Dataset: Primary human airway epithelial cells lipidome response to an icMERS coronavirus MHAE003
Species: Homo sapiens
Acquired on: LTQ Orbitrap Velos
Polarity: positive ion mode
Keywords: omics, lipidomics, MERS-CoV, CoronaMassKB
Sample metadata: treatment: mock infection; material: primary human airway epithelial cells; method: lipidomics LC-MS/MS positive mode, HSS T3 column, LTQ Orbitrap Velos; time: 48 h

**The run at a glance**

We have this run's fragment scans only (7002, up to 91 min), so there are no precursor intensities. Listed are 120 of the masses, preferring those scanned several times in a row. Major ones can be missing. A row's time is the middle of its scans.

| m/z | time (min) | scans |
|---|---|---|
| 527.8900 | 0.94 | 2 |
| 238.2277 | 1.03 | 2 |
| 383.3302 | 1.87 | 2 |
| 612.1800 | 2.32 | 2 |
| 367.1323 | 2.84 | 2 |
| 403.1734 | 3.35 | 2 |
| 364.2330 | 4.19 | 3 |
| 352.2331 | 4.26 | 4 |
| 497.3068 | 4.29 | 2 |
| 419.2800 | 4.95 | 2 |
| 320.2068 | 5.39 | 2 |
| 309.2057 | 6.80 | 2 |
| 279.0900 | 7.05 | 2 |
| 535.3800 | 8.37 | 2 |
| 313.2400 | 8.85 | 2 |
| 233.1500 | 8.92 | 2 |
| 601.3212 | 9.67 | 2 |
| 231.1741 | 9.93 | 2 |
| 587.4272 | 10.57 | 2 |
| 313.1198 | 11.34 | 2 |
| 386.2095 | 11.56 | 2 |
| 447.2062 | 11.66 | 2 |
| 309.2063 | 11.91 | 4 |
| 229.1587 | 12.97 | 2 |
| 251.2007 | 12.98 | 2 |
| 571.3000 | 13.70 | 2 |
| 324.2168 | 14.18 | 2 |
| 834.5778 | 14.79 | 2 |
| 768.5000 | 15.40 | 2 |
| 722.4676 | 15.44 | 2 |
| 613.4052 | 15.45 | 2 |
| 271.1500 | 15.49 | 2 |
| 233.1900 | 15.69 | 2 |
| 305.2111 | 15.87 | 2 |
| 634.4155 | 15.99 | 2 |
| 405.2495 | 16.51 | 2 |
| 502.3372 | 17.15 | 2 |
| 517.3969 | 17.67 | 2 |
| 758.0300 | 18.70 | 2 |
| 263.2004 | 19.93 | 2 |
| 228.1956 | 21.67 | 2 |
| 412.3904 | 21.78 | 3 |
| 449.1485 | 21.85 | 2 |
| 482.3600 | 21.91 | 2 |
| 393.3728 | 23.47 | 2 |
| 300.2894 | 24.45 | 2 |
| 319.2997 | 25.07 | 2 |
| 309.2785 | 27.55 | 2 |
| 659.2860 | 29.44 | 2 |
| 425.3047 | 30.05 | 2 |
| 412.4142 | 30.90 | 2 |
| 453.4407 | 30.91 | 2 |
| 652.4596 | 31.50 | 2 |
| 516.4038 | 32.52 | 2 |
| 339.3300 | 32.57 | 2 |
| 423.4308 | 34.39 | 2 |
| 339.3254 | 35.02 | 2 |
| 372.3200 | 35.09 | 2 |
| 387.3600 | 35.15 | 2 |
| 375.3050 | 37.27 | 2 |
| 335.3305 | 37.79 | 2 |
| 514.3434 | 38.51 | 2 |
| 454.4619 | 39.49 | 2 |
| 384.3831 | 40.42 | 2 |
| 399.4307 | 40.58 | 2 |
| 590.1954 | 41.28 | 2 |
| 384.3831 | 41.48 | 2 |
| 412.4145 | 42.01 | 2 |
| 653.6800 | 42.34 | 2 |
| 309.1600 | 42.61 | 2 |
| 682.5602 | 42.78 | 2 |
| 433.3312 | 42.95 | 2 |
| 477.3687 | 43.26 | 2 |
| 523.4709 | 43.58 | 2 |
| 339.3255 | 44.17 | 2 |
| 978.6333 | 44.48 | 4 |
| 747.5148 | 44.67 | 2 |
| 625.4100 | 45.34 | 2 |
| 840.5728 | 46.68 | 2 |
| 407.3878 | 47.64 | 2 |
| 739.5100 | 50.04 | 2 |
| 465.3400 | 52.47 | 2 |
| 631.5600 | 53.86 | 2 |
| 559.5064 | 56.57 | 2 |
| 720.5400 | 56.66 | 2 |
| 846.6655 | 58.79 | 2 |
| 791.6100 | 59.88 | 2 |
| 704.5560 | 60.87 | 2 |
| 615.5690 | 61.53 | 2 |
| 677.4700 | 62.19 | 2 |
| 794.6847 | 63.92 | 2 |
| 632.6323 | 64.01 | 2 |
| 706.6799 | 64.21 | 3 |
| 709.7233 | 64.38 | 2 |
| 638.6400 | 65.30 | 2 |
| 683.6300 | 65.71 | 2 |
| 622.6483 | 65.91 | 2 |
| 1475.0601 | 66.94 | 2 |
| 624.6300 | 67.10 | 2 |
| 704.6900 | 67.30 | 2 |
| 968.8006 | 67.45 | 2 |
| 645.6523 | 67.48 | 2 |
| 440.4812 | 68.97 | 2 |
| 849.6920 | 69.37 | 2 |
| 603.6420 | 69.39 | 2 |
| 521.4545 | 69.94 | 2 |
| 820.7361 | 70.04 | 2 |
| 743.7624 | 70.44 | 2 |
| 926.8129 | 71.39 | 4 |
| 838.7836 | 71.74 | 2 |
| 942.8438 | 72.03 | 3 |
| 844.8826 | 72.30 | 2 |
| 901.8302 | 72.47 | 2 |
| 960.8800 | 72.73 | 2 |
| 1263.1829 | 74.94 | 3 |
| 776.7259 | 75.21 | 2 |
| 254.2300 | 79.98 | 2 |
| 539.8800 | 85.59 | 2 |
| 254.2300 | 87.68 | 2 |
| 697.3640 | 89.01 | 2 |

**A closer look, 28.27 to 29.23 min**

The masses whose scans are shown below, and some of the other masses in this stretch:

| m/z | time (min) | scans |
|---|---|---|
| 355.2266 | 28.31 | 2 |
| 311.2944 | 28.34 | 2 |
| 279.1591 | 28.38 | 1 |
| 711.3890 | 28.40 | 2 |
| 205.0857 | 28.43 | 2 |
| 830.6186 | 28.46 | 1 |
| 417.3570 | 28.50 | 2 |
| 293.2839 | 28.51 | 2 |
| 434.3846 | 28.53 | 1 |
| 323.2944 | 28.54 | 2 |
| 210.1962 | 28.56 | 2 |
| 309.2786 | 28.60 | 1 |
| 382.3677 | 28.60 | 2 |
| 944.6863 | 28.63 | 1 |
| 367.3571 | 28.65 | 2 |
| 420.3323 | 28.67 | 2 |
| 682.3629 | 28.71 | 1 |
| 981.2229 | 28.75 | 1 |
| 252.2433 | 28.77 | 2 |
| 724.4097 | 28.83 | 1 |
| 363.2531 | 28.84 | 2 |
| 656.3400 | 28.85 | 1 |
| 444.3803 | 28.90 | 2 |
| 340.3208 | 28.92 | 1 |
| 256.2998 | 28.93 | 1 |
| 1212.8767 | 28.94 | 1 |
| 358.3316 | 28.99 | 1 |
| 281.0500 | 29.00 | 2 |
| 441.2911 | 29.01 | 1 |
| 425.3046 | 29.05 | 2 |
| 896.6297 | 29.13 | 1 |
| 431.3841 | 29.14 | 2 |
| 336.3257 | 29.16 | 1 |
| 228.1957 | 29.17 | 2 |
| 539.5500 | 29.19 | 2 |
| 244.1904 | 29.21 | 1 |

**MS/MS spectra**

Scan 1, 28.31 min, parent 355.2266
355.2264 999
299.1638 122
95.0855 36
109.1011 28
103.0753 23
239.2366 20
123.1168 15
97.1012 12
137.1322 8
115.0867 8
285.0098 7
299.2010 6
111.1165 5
Precursor loses C4H8 to 299.1638. Tentative composition C23H31O3+.

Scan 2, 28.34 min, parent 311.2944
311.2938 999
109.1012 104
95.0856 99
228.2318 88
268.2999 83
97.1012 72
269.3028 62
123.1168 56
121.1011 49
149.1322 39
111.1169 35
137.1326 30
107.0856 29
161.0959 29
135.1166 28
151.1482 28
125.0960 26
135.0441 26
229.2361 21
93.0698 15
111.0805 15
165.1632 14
C20H39O2+; most likely C20H38O2 as [M+H]+. No structure assigned.

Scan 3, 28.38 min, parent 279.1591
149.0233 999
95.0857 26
[M+H]+ of C16H22O4; a weak lead is Dibutyl phthalate, CCCCOC(=O)c1ccccc1C(=O)OCCCC or something close to it.

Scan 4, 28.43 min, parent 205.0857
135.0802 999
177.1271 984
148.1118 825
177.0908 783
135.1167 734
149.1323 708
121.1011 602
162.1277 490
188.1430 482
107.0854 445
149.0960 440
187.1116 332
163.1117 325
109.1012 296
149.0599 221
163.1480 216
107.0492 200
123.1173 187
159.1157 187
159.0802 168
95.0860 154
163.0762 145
Precursor loses CO to 177.0908, C2H2O to 163.0762, CH2O2 to 159.0802. Tentative composition C12H13O3+.

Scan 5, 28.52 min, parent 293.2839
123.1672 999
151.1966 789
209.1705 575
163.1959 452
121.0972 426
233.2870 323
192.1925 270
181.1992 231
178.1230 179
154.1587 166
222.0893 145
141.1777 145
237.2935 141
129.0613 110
The ion is C20H37O+. A better scan would help confirm this. Some main peaks are unassigned, so the spectrum may be mixed.

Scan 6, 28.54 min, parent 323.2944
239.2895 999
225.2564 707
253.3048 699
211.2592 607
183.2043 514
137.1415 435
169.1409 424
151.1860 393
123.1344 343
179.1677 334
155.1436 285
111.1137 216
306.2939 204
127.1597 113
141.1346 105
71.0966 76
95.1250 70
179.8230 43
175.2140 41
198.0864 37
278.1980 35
Tentative composition C21H39O2+. A better scan would help confirm this. Some main peaks are unassigned, so the spectrum may be mixed.

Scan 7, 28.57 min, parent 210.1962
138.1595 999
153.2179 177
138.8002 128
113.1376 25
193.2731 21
The ion is C12H24N3+. A better scan would help confirm this. Some main peaks are unassigned, so the spectrum may be mixed.

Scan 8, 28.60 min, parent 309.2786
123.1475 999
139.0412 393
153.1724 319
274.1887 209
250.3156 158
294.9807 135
The ion is C20H37O2+. A better scan would help confirm this. Some main peaks are unassigned, so the spectrum may be mixed.

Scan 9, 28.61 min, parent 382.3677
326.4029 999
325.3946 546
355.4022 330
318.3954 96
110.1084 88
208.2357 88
Tentative composition C24H48NO2+.

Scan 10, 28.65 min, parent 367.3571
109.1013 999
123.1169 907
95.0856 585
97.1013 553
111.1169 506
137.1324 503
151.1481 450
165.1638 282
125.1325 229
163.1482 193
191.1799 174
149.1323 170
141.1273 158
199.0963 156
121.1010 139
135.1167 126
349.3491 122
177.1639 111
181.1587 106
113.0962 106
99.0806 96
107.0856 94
C24H47O2+; most likely C24H46O2 as [M+H]+. No structure assigned.

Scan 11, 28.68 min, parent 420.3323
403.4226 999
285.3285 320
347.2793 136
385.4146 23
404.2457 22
Tentative composition C22H46NO6+. A better scan would help confirm this. Some main peaks are unassigned, so the spectrum may be mixed.

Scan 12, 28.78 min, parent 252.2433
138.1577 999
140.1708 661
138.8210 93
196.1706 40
The ion is C15H30N3+. A better scan would help confirm this. Some main peaks are unassigned, so the spectrum may be mixed.

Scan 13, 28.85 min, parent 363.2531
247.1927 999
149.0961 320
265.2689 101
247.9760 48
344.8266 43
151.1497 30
The ion is C22H35O4+. A better scan would help confirm this.

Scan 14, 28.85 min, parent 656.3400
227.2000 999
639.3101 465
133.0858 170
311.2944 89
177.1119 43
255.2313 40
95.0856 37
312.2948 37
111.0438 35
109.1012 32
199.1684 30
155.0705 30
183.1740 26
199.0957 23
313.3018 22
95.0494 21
Formula candidates: C34H51NNaO10+ 0.21.

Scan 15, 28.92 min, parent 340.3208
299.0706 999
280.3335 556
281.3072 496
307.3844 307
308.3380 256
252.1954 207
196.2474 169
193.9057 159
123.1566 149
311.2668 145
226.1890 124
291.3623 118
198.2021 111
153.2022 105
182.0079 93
Tentative composition C21H42NO2+. A better scan would help confirm this. Some main peaks are unassigned, so the spectrum may be mixed.

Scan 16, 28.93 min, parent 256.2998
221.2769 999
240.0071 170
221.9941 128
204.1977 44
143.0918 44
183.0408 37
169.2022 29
Tentative composition C17H38N+. Some main peaks are unassigned, so the spectrum may be mixed.

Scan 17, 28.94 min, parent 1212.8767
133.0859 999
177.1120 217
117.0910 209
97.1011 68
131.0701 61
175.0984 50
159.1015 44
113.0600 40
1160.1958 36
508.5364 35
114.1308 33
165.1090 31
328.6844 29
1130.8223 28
C60H126NO22+; most likely C60H122O22 as [M+NH4]+. No structure assigned.
Possible structures for C60H122O22 [M+NH4]+ (probability):
  0.49 CCCCCCCCCCCCCCCCCCOCCOCCOCCOCCOCCOCCOCCOCCOCCOCCOCCOCCOCCOCCOCCOCCOCCOCCOCCOCCOCCO
  0.51 something else

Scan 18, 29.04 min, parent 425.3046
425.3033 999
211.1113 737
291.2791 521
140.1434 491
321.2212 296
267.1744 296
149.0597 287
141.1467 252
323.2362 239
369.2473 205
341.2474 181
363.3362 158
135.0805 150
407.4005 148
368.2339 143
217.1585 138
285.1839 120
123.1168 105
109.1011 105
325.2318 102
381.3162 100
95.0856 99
Precursor loses CO2 to 381.3162. Tentative composition C28H41O3+. A better scan would help confirm this.

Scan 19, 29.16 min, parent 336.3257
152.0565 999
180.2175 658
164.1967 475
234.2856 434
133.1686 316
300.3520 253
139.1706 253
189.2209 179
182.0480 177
Tentative composition C22H42NO+. A better scan would help confirm this. Some main peaks are unassigned, so the spectrum may be mixed.

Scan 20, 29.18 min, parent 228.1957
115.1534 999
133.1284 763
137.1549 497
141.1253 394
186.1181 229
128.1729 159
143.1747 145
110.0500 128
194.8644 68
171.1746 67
Tentative composition C13H26NO2+. Some main peaks are unassigned, so the spectrum may be mixed.

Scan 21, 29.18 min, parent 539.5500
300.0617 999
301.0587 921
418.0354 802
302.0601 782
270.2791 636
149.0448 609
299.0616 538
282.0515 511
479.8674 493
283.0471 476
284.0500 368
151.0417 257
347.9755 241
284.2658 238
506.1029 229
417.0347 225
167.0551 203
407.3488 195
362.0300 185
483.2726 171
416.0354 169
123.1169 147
Tentative composition C34H71N2O2+. A better scan would help confirm this. Some main peaks are unassigned, so the spectrum may be mixed.

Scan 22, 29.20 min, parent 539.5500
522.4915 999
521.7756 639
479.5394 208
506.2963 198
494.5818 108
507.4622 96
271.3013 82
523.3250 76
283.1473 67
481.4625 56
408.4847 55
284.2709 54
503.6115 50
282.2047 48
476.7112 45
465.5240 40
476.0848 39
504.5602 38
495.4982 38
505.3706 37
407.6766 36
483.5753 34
Tentative composition C34H71N2O2+. A better scan would help confirm this. Some main peaks are unassigned, so the spectrum may be mixed.

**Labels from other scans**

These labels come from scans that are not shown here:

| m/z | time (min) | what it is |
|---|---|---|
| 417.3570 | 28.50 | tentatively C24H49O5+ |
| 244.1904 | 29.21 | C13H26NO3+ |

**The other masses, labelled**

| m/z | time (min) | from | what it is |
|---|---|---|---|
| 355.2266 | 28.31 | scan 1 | tentatively C23H31O3+ |
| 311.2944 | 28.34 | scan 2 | probably C20H38O2 [M+H]+ |
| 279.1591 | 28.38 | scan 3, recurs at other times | tentatively Dibutyl phthalate or an isomer, C16H22O4 [M+H]+, usually a lab contaminant (perhaps background, or a peak's tail) |
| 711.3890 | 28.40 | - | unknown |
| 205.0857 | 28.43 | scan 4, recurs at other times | tentatively C12H13O3+ (perhaps background, or a peak's tail) |
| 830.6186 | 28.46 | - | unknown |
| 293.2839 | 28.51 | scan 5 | probably C20H37O+ (the spectrum may be mixed) |
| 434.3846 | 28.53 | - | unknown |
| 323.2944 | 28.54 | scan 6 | tentatively C21H39O2+ (the spectrum may be mixed) |
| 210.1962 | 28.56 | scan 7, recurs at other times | probably C12H24N3+ (the spectrum may be mixed) (perhaps background, or a peak's tail) |
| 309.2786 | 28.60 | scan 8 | probably C20H37O2+ (the spectrum may be mixed) |
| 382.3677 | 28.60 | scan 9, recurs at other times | tentatively C24H48NO2+ (perhaps background, or a peak's tail) |
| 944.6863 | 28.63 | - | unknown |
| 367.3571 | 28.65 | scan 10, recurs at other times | probably C24H46O2 [M+H]+ (perhaps background, or a peak's tail) |
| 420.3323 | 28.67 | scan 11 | tentatively C22H46NO6+ (the spectrum may be mixed) |
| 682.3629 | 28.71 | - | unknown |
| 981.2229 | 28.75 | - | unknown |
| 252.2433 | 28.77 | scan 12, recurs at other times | probably C15H30N3+ (the spectrum may be mixed) (perhaps background, or a peak's tail) |
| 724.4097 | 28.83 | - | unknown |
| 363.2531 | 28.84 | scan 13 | probably C22H35O4+ |
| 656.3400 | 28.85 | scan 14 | unknown |
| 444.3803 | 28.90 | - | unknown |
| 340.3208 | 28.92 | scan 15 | tentatively C21H42NO2+ (the spectrum may be mixed) |
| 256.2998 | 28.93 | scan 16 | tentatively C17H38N+ (the spectrum may be mixed) |
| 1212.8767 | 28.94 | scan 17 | probably C60H122O22 [M+NH4]+ |
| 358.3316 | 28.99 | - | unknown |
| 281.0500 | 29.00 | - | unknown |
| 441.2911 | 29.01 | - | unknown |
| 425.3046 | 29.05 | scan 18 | tentatively C28H41O3+ |
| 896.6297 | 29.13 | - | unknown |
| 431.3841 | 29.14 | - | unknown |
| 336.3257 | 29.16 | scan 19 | tentatively C22H42NO+ (the spectrum may be mixed) |
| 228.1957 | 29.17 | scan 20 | tentatively C13H26NO2+ (the spectrum may be mixed) |
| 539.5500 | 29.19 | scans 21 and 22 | tentatively C34H71N2O2+ (the spectrum may be mixed) |